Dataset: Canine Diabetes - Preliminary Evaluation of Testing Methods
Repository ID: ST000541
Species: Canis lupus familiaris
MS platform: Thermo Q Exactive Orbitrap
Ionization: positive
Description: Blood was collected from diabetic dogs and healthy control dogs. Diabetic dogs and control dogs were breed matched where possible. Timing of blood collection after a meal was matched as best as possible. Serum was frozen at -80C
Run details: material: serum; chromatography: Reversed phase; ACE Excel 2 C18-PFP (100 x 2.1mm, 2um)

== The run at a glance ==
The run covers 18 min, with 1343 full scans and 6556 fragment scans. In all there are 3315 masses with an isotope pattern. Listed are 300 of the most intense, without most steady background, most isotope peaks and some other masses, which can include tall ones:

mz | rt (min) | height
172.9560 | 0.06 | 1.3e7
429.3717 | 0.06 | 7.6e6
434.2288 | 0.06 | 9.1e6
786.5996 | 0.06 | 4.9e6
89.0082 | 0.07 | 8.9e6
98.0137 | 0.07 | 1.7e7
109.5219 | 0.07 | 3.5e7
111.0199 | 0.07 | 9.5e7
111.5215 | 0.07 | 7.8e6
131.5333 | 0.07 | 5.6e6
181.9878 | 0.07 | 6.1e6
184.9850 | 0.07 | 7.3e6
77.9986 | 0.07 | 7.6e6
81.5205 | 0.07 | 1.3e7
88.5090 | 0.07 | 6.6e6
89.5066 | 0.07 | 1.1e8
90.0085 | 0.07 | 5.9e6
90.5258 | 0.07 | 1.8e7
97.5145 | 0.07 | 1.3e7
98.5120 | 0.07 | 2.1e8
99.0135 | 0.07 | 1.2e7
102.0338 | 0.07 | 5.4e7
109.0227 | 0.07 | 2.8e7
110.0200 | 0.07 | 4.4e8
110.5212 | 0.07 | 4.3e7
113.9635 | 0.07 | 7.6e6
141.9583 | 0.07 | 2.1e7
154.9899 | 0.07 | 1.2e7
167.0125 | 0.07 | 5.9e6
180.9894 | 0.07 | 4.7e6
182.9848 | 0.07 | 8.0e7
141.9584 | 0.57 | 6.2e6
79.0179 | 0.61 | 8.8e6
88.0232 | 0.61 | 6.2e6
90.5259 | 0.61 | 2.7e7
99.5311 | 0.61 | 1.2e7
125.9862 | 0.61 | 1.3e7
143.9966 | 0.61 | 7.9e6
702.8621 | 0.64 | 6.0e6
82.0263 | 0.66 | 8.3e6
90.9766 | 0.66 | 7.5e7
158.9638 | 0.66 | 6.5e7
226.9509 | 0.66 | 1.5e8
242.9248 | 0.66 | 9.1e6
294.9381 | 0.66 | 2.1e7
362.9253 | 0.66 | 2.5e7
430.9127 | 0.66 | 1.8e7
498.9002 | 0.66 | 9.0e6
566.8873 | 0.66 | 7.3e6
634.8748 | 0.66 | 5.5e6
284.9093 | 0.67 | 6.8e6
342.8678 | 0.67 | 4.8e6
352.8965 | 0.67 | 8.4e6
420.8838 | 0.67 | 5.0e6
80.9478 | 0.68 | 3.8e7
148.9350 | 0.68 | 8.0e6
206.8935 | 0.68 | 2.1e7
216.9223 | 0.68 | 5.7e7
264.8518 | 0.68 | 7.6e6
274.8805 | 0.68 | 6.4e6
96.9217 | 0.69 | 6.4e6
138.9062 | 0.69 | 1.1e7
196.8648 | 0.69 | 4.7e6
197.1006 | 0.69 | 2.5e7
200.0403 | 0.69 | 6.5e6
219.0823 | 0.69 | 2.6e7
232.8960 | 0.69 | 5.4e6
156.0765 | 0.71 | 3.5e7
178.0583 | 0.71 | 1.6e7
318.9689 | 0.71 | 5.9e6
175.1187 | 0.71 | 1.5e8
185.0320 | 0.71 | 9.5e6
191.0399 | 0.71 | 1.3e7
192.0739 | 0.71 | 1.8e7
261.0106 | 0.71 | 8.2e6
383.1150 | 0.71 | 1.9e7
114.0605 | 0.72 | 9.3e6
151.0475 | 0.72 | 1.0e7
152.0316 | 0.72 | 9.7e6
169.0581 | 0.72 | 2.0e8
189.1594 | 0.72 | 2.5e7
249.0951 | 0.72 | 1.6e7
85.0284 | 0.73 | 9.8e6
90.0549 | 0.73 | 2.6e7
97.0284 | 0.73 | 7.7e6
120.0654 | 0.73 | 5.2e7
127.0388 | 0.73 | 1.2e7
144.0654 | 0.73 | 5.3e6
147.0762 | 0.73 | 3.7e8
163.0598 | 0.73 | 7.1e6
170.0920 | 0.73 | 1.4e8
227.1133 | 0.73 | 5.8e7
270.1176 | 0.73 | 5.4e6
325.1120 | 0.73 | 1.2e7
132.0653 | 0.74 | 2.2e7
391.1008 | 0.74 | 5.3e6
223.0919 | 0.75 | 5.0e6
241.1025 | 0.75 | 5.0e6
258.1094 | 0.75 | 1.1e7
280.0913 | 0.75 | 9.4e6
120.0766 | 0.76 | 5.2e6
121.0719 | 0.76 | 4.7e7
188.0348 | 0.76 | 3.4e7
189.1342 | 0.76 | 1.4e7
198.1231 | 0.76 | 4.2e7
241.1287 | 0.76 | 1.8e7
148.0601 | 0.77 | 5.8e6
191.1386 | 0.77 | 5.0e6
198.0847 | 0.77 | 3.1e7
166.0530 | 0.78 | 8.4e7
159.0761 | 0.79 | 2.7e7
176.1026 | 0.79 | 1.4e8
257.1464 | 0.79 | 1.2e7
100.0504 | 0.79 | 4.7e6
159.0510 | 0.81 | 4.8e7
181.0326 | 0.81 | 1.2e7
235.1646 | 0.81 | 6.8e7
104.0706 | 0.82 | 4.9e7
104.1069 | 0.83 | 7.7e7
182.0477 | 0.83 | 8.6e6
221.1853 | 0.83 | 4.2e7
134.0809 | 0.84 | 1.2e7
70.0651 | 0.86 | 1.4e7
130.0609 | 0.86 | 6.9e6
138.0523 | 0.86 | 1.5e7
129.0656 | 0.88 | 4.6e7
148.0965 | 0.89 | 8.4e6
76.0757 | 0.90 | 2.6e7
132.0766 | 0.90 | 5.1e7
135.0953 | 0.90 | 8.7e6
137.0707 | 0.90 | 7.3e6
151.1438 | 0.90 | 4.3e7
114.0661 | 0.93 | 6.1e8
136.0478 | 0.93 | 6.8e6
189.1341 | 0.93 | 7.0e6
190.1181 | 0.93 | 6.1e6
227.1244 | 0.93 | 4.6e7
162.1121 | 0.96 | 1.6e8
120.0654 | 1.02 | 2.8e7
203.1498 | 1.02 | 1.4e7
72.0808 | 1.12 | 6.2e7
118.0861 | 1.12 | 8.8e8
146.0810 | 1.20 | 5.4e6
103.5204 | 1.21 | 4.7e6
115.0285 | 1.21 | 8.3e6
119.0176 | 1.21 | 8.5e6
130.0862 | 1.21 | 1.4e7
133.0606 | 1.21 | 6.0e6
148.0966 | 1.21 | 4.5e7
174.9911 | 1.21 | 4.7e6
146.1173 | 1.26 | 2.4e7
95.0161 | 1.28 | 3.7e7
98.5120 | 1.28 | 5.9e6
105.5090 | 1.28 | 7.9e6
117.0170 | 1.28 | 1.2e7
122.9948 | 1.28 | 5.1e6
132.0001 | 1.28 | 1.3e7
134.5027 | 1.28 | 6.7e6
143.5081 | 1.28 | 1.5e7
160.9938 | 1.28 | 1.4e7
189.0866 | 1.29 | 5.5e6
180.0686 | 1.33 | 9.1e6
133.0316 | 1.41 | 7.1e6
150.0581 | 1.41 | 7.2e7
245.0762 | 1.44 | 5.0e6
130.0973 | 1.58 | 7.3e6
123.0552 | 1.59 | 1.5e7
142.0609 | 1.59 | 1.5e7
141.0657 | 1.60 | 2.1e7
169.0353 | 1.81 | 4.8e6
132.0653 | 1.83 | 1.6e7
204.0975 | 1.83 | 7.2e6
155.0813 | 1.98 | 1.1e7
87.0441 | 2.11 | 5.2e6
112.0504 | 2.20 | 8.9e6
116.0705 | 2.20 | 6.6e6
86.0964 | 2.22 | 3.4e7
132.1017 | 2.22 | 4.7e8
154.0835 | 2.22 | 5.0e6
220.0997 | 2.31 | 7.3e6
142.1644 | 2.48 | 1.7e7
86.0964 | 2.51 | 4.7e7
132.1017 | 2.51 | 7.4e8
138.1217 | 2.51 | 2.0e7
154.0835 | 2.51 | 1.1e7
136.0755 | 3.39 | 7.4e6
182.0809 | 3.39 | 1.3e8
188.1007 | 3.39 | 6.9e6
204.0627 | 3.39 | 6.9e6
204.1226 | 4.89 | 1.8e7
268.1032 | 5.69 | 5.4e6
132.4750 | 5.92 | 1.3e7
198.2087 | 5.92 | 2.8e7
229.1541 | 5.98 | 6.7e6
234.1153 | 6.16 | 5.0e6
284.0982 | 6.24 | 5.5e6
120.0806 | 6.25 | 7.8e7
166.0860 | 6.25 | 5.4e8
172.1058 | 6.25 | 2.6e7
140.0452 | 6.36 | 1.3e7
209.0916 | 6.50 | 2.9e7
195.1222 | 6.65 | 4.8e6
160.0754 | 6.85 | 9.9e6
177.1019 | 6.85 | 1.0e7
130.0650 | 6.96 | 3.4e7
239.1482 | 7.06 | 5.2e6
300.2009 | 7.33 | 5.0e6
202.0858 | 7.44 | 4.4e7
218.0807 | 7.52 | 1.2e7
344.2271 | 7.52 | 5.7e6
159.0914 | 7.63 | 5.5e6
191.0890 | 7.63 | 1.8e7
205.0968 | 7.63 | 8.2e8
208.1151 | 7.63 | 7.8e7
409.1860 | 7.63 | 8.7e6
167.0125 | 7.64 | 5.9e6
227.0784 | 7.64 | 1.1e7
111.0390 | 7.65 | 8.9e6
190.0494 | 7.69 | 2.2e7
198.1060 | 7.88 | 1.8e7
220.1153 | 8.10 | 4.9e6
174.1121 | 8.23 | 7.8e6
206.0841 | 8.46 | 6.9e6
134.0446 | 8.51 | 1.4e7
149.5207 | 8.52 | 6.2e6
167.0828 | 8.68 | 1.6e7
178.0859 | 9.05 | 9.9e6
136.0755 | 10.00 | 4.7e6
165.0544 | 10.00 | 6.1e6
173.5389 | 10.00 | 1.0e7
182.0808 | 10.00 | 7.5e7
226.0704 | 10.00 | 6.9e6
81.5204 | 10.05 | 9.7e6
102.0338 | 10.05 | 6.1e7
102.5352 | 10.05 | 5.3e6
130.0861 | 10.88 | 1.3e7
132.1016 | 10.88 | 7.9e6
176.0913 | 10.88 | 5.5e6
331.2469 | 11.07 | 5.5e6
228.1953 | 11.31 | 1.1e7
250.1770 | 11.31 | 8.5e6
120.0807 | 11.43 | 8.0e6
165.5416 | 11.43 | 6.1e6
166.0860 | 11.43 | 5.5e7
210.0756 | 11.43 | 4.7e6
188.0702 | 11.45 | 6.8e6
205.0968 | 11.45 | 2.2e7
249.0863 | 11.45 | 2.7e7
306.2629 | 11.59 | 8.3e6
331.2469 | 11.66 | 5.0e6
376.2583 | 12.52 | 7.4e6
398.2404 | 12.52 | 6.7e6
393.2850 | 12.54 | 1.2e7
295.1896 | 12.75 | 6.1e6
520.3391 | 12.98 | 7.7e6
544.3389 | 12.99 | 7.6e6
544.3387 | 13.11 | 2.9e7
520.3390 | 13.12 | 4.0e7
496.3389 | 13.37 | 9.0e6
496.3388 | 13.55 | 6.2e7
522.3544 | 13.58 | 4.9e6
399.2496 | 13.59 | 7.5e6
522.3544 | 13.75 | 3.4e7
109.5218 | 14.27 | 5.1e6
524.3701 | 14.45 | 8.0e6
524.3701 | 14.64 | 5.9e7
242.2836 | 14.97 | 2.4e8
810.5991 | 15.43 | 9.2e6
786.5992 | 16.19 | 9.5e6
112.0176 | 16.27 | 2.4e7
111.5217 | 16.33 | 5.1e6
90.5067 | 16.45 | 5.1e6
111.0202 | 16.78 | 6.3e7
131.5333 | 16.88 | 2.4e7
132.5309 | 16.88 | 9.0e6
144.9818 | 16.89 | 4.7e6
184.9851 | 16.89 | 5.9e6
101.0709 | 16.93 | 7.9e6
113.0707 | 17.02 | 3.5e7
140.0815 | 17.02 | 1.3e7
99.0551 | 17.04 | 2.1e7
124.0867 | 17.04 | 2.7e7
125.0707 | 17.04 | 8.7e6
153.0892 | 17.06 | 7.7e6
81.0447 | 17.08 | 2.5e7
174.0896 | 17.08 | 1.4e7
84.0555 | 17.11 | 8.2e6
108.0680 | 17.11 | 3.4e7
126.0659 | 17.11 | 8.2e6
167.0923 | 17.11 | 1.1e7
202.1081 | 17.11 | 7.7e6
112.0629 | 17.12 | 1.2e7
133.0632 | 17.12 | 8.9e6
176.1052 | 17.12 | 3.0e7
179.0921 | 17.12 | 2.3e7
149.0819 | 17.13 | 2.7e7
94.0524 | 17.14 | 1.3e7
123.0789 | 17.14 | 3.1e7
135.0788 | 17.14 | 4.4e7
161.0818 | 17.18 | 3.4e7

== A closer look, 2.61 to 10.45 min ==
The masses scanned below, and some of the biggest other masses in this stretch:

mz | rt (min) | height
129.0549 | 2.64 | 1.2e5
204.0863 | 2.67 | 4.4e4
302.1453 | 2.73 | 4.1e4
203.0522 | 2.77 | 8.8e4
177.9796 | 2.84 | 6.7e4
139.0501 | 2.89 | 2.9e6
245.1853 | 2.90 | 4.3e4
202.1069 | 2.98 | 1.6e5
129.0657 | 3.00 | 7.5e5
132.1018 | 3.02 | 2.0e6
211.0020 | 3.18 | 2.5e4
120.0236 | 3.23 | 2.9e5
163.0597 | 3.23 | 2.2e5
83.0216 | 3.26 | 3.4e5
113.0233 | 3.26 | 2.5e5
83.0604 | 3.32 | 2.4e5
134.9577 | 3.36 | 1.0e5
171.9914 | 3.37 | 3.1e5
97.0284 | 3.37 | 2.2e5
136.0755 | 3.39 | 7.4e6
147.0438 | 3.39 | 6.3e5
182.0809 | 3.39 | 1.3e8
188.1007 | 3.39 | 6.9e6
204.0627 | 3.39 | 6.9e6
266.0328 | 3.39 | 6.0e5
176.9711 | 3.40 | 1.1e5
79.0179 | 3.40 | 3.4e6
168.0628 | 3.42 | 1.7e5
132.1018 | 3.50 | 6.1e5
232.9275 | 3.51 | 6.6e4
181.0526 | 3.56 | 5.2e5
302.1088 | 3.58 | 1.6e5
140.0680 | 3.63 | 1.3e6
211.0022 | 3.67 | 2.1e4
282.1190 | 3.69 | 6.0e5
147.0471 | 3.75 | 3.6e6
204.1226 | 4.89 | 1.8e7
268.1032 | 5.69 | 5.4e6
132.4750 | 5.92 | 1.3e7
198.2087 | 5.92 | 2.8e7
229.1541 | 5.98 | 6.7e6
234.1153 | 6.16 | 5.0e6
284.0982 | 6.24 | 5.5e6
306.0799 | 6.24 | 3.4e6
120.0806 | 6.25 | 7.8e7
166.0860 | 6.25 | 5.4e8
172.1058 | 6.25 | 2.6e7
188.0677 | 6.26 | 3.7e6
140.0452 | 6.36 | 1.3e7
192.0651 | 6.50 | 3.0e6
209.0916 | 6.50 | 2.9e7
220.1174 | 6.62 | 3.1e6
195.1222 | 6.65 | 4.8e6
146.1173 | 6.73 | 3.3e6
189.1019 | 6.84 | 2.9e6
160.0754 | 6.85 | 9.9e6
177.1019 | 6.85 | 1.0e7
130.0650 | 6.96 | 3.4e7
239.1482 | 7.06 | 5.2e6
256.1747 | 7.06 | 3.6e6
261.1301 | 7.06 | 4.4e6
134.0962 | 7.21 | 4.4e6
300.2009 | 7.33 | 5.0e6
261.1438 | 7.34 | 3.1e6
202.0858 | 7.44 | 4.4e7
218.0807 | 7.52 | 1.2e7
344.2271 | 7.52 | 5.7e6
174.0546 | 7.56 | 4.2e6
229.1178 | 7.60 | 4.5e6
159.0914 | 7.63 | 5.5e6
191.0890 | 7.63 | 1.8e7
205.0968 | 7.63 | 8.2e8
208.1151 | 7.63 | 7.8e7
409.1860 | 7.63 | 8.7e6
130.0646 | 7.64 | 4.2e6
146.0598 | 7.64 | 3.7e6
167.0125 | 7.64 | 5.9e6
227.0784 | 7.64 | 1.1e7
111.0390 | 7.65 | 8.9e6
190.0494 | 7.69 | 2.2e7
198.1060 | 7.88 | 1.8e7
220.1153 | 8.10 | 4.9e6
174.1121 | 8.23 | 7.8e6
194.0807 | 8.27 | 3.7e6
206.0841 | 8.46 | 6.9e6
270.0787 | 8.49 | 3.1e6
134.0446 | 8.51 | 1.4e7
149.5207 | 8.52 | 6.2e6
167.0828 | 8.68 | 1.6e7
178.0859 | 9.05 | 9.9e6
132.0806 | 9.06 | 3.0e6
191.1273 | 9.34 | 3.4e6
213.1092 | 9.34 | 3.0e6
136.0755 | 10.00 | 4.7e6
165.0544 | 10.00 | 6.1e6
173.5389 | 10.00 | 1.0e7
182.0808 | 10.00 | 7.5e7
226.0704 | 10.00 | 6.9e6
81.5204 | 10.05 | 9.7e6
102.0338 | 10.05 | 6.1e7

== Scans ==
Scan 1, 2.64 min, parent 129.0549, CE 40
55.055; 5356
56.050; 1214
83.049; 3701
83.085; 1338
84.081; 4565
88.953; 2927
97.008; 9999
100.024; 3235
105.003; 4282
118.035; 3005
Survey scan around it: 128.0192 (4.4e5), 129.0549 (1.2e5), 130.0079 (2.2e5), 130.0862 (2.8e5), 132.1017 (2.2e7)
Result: Neutral losses: CH2O2 to 83.049, C2H2O3 to 55.055. No formula scored well. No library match. The spectrum may be mixed.

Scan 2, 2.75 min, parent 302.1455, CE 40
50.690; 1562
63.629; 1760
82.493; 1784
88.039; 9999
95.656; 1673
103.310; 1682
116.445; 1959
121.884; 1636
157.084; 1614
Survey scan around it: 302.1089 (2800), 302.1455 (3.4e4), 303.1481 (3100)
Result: Ion formula probably C11H20N5O5+. A better scan would help confirm this. Much of the strong signal is not assigned to this ion.

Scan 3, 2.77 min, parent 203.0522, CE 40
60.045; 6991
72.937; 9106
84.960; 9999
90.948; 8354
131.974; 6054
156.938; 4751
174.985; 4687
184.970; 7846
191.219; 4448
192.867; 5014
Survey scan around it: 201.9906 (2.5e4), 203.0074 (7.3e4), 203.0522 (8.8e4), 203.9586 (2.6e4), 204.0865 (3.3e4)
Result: Likely inorganic or metal-containing ion. The spectrum may be mixed.

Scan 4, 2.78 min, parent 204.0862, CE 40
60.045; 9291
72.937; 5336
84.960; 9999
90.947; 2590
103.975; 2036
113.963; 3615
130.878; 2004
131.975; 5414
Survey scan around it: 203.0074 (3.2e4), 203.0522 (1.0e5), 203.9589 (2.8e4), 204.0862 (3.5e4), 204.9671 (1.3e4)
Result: Ion formula probably C8H14NO5+. Much of the strong signal is not assigned to this ion. The spectrum may be mixed.

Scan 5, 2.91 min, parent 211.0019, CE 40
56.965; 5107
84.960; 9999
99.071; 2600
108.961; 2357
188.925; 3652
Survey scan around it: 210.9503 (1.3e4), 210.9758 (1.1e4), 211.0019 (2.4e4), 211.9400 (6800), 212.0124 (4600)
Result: Likely inorganic or metal-containing ion. The spectrum may be mixed.

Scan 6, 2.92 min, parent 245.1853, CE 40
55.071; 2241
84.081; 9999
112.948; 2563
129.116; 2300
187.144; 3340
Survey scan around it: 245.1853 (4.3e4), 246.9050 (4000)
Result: Ion formula probably C12H25N2O3+.
Assigned peaks:
  m/z 84.081 C5H10N+
  m/z 187.144 C9H19N2O2+
Structure candidates for C12H24N2O3 [M+H]+, most likely first:
  2-amino-6-(hexanoylamino)hexanoic acid, CCCCCC(=O)NCCCCC(N)C(=O)O (0.27)
  6-amino-2-(hexanoylamino)hexanoic acid, CCCCCC(=O)NC(CCCCN)C(=O)O (0.12)
  other (0.61)

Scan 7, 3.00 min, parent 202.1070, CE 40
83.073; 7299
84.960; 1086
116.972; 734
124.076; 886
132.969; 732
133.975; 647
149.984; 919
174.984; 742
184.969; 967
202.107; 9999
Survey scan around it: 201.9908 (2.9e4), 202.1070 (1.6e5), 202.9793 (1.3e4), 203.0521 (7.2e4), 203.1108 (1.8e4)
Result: Ion formula probably C9H16NO4+.
Assigned peaks:
  m/z 124.076 C7H10NO+
  m/z 202.107 C9H16NO4+ (precursor)

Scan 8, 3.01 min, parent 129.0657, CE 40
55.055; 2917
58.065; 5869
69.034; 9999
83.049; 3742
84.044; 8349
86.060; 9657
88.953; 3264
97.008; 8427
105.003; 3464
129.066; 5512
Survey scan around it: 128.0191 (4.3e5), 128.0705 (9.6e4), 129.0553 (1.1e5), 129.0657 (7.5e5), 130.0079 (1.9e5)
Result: Tentatively 5,6-dihydro thymine, CC1CNC(=O)NC1=O or a related isomer (C5H8N2O2, [M+H]+).
Assigned peaks:
  m/z 55.055 C4H7+
  m/z 58.065 C3H8N+
  m/z 69.034 C4H5O+
  m/z 84.044 C4H6NO+
  m/z 86.060 C4H8NO+
  m/z 129.066 C5H9N2O2+ (precursor)
Structure candidates, most likely first:
  5,6-dihydro thymine, CC1CNC(=O)NC1=O as [M+H]+ (0.28)
  beta-Ureidoisobutyric acid, CC(CNC(N)=O)C(=O)O as [M+H-H2O]+ (0.10)
  other (0.62)

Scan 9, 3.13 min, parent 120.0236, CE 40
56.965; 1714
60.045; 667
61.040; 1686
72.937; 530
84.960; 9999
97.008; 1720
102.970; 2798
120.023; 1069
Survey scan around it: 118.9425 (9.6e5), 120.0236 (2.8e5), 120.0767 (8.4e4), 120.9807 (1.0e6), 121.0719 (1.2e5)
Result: Likely inorganic or metal-containing ion.

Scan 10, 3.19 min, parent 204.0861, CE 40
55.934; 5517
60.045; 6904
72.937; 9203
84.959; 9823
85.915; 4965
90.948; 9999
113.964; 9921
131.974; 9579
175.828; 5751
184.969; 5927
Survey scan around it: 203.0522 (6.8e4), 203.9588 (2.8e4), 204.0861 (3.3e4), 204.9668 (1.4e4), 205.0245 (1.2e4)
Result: Ion formula probably C8H14NO5+. Much of the strong signal is not assigned to this ion. The spectrum may be mixed.

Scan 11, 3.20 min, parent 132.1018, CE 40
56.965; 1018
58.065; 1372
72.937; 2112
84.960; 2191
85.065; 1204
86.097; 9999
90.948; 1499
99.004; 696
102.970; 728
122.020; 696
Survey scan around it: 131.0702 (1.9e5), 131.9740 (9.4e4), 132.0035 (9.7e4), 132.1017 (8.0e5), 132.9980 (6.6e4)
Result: The ion is C6H14NO2+.
Assigned peaks:
  m/z 58.065 C3H8N+
  m/z 85.065 C5H9O+
  m/z 86.097 C5H12N+
Structure candidates for C6H13NO2 [M+H]+, most likely first:
  Isoleucine, CCC(C)C(N)C(=O)O (0.10)
  Leucine, CC(C)CC(N)C(=O)O (0.07)
  Norleucine, CCCCC(N)C(=O)O (0.03)
  other (0.80)

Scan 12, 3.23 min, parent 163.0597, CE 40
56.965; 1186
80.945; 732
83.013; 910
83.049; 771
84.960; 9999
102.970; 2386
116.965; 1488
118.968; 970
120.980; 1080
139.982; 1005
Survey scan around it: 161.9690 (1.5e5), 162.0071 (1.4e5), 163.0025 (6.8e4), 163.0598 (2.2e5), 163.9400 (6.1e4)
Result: Ion formula probably C6H11O5+. Much of the strong signal is not assigned to this ion.

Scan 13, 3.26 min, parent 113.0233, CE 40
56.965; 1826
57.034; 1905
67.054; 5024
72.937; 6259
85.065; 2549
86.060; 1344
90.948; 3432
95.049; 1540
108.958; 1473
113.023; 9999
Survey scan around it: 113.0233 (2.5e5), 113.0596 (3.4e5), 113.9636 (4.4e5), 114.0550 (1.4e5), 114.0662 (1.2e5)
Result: Ion formula probably C5H5O3+. This spectrum alone may not be enough to confirm it. Much of the strong signal is not assigned to this ion. The spectrum may be mixed.

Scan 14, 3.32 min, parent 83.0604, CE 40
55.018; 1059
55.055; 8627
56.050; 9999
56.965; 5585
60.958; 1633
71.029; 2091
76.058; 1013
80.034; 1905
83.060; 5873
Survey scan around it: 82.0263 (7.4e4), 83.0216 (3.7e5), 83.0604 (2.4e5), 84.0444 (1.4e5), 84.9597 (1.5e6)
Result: Ion C4H7N2+, likely [M+H]+ of C4H6N2; structure open. The spectrum may be mixed.

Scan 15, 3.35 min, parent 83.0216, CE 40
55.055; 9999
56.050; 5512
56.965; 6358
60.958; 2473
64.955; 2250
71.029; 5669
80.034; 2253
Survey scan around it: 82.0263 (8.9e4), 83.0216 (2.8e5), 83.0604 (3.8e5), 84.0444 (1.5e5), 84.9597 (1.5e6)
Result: Ion formula probably CH4N2NaO+. Much of the strong signal is not assigned to this ion. The spectrum may be mixed.

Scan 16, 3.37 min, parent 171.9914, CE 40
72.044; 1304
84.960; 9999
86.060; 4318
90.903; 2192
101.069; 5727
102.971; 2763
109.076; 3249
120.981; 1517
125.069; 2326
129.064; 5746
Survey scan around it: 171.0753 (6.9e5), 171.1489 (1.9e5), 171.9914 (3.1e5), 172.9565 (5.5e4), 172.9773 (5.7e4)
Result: Likely inorganic or metal-containing ion. A better scan would help confirm this.

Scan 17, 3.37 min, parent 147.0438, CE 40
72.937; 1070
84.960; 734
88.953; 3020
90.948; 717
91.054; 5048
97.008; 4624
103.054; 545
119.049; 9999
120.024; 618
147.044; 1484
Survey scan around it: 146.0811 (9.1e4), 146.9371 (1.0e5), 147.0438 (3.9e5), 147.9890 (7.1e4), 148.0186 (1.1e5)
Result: The ion is C9H7O2+. A better scan would help confirm this.
Assigned peaks:
  m/z 91.054 C7H7+
  m/z 103.054 C8H7+
  m/z 119.049 C8H7O+
  m/z 147.044 C9H7O2+ (precursor)

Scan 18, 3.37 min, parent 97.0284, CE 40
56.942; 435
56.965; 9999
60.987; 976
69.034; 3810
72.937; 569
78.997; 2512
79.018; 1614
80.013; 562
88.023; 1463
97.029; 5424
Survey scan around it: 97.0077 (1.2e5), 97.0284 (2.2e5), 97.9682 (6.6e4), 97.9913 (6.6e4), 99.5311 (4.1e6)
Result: Ion formula probably C5H5O2+.

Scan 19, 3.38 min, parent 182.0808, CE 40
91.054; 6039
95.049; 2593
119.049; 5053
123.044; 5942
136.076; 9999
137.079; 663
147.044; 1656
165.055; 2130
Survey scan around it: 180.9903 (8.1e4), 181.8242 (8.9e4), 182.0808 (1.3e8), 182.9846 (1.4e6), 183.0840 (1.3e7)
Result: Tyrosine, C9H11NO3, [M+H]+, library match (level 2). SMILES NC(Cc1ccc(O)cc1)C(=O)O. Compound class: Organic acids and derivatives / Carboxylic acids and derivatives.
Assigned peaks:
  m/z 91.054 C7H7+
  m/z 95.049 C6H7O+
  m/z 119.049 C8H7O+
  m/z 123.044 C7H7O2+
  m/z 136.076 C8H10NO+
  m/z 147.044 C9H7O2+
  m/z 165.055 C9H9O3+

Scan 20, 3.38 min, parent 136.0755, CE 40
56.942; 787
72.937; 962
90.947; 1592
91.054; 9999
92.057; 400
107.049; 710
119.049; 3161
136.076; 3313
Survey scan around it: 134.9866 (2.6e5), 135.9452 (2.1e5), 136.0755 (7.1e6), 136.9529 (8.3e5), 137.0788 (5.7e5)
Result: Comes out with scan 19, whose fragments include this mass, so it may be a piece broken off in the ion source. From this scan alone: The ion is C8H10NO+. Possibly formed in the source.
Assigned peaks:
  m/z 91.054 C7H7+
  m/z 107.049 C7H7O+
  m/z 119.049 C8H7O+
  m/z 136.076 C8H10NO+ (precursor)

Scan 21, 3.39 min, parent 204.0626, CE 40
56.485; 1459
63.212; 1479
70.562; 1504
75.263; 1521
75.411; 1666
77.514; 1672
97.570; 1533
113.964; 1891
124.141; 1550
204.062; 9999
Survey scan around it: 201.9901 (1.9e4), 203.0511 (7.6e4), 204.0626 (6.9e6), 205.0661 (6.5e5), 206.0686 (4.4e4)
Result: Appears at about the same time as scan 19, and together they fit one molecule, C9H11NO3, as [M+H]+ there and [M+Na]+ here. So this ion is probably C9H11NNaO3+.

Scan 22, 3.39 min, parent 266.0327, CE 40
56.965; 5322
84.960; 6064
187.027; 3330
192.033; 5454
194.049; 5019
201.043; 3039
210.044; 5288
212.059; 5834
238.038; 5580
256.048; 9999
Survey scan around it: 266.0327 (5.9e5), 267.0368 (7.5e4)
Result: Probably not a sample metabolite as such: calcium adduct ion, CaC10H12NO5+.

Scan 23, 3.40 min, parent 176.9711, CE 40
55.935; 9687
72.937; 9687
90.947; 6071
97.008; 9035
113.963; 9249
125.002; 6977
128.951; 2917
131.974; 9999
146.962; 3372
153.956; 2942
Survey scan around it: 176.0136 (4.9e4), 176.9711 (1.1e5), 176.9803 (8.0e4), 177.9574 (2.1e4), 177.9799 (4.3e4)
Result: Likely inorganic or metal-containing ion.

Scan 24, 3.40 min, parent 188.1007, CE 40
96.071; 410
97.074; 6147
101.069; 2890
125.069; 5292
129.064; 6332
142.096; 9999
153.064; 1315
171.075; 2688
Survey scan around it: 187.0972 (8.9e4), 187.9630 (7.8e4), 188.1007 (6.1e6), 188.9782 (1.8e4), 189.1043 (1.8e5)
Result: Neutral losses: NH3 to 171.075, H2O + NH3 to 153.064, CH2O2 to 142.096. No formula scored well. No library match.

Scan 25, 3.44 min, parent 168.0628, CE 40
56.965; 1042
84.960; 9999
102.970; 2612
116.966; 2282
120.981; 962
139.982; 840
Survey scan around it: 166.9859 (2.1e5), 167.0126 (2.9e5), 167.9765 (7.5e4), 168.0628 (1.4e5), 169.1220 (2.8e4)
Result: The ion is C6H11NNaO3+. This ion alone may not settle the call. Much of the strong signal is not assigned to this ion.

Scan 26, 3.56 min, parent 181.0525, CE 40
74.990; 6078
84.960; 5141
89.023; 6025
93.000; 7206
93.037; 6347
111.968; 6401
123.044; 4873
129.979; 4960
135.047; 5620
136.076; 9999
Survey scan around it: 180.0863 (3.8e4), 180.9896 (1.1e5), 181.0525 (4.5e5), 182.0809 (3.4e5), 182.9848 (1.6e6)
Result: Neutral losses: CH2O2 to 135.047. No formula scored well. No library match.

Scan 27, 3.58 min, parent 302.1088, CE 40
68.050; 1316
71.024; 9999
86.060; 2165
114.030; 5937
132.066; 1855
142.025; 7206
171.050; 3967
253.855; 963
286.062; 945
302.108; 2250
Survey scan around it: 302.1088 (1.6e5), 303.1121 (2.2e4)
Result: No formula scored well. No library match.

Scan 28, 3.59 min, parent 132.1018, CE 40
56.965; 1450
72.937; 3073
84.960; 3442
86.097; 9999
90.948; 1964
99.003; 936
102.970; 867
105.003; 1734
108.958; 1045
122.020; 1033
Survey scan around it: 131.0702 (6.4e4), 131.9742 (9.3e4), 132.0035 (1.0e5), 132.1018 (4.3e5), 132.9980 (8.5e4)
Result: The ion is C6H14NO2+. Much of the strong signal is not assigned to this ion.

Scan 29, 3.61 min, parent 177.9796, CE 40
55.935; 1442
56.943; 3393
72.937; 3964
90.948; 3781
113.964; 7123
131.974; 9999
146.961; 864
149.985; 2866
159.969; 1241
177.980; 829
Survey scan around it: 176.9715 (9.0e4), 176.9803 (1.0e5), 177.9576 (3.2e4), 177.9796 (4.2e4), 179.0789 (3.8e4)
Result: Likely inorganic or metal-containing ion. The spectrum may be mixed.

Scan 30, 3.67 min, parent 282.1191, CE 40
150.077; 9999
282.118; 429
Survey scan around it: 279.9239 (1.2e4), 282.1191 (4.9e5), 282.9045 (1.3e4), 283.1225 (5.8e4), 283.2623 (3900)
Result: The ion is C11H16N5O4+. Likely class: Purine nucleosides.
Assigned peaks:
  m/z 150.077 C6H8N5+
  m/z 282.118 C11H16N5O4+ (precursor)

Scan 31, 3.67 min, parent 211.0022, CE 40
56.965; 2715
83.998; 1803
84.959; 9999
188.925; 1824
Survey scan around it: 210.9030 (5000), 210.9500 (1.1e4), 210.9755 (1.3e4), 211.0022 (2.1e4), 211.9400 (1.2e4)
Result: Likely inorganic or metal-containing ion. The spectrum may be mixed.

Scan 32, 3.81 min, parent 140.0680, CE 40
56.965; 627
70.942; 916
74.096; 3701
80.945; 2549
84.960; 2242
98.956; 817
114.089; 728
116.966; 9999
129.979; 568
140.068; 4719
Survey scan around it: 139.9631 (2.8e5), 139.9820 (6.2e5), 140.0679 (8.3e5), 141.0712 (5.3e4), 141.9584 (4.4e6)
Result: Likely inorganic or metal-containing ion. The spectrum may be mixed.

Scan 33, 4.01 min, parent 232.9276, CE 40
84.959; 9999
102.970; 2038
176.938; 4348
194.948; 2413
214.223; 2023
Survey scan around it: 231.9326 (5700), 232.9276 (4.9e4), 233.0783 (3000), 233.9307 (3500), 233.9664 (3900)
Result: Likely inorganic or metal-containing ion.

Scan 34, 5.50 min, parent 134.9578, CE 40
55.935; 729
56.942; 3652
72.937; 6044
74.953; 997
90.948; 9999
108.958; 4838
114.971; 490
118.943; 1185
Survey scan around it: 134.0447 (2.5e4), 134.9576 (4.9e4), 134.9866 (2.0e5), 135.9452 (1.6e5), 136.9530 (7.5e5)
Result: Likely inorganic or metal-containing ion. The spectrum may be mixed.

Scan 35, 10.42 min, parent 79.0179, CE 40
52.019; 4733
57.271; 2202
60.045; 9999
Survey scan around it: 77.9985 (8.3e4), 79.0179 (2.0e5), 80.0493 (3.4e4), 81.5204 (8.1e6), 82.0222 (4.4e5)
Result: Ion formula probably C5H3O+. Possibly formed in the source. Much of the strong signal is not assigned to this ion.

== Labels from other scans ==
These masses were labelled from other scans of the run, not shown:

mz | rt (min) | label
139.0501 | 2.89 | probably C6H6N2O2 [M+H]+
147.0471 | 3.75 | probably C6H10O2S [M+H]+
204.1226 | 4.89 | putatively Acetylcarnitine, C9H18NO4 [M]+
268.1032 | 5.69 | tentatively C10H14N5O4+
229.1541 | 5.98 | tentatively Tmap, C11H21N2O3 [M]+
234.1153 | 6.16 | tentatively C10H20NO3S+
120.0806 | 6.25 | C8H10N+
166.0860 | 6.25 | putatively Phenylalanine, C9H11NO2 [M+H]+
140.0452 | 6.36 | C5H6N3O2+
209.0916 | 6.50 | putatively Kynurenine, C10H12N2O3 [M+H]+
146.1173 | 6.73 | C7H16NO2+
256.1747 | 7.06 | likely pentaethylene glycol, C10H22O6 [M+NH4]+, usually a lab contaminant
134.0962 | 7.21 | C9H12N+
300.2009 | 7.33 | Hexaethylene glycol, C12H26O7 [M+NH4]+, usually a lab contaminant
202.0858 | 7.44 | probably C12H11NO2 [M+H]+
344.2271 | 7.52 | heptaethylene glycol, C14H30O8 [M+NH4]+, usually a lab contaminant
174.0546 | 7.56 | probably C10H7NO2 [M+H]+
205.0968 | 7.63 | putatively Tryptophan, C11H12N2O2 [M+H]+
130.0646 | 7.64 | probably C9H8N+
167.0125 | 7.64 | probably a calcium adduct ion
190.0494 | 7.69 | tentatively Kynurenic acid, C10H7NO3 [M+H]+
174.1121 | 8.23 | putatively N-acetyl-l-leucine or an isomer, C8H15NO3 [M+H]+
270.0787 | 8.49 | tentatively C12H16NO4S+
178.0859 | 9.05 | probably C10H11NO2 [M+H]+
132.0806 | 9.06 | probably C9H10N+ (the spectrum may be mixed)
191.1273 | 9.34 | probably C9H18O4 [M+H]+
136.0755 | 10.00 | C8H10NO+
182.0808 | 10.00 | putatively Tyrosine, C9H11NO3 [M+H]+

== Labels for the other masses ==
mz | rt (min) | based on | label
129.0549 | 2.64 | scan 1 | unassigned
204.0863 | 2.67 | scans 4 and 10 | tentatively C8H14NO5+ (the spectrum may be mixed)
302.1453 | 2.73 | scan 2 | tentatively C11H20N5O5+ (the spectrum may be mixed)
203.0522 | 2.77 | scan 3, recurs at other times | probably an inorganic or metal-containing ion (perhaps background, or a peak's tail)
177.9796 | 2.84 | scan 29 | probably an inorganic or metal-containing ion
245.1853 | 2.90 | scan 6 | tentatively C12H25N2O3+
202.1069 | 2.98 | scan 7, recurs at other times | tentatively C9H16NO4+ (perhaps background, or a peak's tail)
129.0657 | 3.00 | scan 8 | tentatively 5,6-dihydro thymine or an isomer, C5H8N2O2 [M+H]+
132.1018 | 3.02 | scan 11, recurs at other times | C6H14NO2+ (perhaps background, or a peak's tail)
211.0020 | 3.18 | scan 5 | probably an inorganic or metal-containing ion
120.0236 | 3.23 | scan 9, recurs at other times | probably an inorganic or metal-containing ion (perhaps background, or a peak's tail)
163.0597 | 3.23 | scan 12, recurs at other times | tentatively C6H11O5+ (the spectrum may be mixed) (perhaps background, or a peak's tail)
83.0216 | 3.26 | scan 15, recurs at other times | tentatively CH4N2NaO+ (the spectrum may be mixed) (perhaps background, or a peak's tail)
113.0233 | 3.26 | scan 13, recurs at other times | tentatively C5H5O3+ (the spectrum may be mixed) (perhaps background, or a peak's tail)
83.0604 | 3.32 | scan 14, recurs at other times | probably C4H6N2 [M+H]+ (the spectrum may be mixed) (perhaps background, or a peak's tail)
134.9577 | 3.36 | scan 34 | probably an inorganic or metal-containing ion
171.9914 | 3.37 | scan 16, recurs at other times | probably an inorganic or metal-containing ion (perhaps background, or a peak's tail)
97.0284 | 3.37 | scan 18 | tentatively C5H5O2+
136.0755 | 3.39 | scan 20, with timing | C8H10NO+, probably an in-source fragment of the molecule that gives 182.0809 (putatively Tyrosine)
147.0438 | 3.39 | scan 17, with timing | C9H7O2+, probably an in-source fragment of the molecule that gives 182.0809 (putatively Tyrosine)
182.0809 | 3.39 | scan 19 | putatively Tyrosine, C9H11NO3 [M+H]+
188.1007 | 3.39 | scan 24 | unassigned
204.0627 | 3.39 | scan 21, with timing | probably [M+Na]+ of the molecule that gives 182.0809 (putatively Tyrosine)
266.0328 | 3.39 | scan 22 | probably a calcium adduct ion
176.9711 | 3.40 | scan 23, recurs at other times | probably an inorganic or metal-containing ion (perhaps background, or a peak's tail)
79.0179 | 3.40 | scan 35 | tentatively C5H3O+ (the spectrum may be mixed)
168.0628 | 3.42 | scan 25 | probably C6H11NNaO3+ (the spectrum may be mixed)
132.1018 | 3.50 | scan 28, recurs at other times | probably C6H14NO2+ (the spectrum may be mixed) (perhaps background, or a peak's tail)
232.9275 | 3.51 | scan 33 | probably an inorganic or metal-containing ion
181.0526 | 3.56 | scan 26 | unassigned
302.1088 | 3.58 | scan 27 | unassigned
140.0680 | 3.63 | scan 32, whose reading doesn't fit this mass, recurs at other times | unassigned (perhaps background, or a peak's tail)
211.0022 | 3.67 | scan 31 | probably an inorganic or metal-containing ion
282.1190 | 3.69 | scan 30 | C11H16N5O4+
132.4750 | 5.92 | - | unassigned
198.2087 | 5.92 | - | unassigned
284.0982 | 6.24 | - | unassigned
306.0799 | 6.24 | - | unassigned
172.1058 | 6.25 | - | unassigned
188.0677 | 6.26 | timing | probably [M+Na]+ of the molecule that gives 166.0860 (putatively Phenylalanine)
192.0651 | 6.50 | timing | probably [M+H-NH3]+ of the molecule that gives 209.0916 (putatively Kynurenine)
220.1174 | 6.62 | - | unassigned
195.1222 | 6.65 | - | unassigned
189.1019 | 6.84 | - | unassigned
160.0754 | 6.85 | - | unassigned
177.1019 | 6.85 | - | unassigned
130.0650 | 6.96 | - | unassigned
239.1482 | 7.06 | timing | probably [M+H]+ of the molecule that gives 256.1747 (likely pentaethylene glycol), usually a lab contaminant
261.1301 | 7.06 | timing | probably [M+Na]+ of the molecule that gives 256.1747 (likely pentaethylene glycol), usually a lab contaminant
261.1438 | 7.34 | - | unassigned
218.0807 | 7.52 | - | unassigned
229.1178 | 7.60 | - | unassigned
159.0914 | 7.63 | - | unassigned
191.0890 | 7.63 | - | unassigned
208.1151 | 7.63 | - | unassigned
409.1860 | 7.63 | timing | probably [2M+H]+ of the molecule that gives 205.0968 (putatively Tryptophan)
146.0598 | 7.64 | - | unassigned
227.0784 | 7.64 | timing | probably [M+Na]+ of the molecule that gives 205.0968 (putatively Tryptophan)
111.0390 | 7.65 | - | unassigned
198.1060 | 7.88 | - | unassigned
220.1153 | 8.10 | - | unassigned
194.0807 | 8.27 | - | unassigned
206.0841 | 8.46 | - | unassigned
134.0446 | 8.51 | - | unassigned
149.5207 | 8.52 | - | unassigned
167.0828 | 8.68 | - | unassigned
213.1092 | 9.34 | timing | probably [M+Na]+ of the molecule that gives 191.1273 (C9H18O4)
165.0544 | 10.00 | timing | probably [M+H-NH3]+ of the molecule that gives 182.0808 (putatively Tyrosine)
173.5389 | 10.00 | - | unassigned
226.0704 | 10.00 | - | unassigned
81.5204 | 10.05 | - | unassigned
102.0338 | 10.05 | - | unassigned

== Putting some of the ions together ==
- At 3.39 min, 4 masses probably come from one molecule, putatively Tyrosine (C9H11NO3): 182.0809 [M+H]+, 204.0627 [M+Na]+, 136.0755 fragment and 147.0438 fragment.
- At 6.25 min, 2 masses probably come from one molecule, putatively Phenylalanine (C9H11NO2): 166.0860 [M+H]+ and 188.0677 [M+Na]+.
- At 6.50 min, 2 masses probably come from one molecule, putatively Kynurenine (C10H12N2O3): 209.0916 [M+H]+ and 192.0651 [M+H-NH3]+.
- At 7.06 min, 3 masses probably come from one molecule, likely pentaethylene glycol (C10H22O6), usually a lab contaminant: 256.1747 [M+NH4]+, 239.1482 [M+H]+ and 261.1301 [M+Na]+.
- At 7.63 min, 3 masses probably come from one molecule, putatively Tryptophan (C11H12N2O2): 205.0968 [M+H]+, 227.0784 [M+Na]+ and 409.1860 [2M+H]+.
- At 9.34 min, 2 masses probably come from one molecule, C9H18O4: 191.1273 [M+H]+ and 213.1092 [M+Na]+.
- At 10.00 min, 2 masses probably come from one molecule, putatively Tyrosine (C9H11NO3): 182.0808 [M+H]+ and 165.0544 [M+H-NH3]+.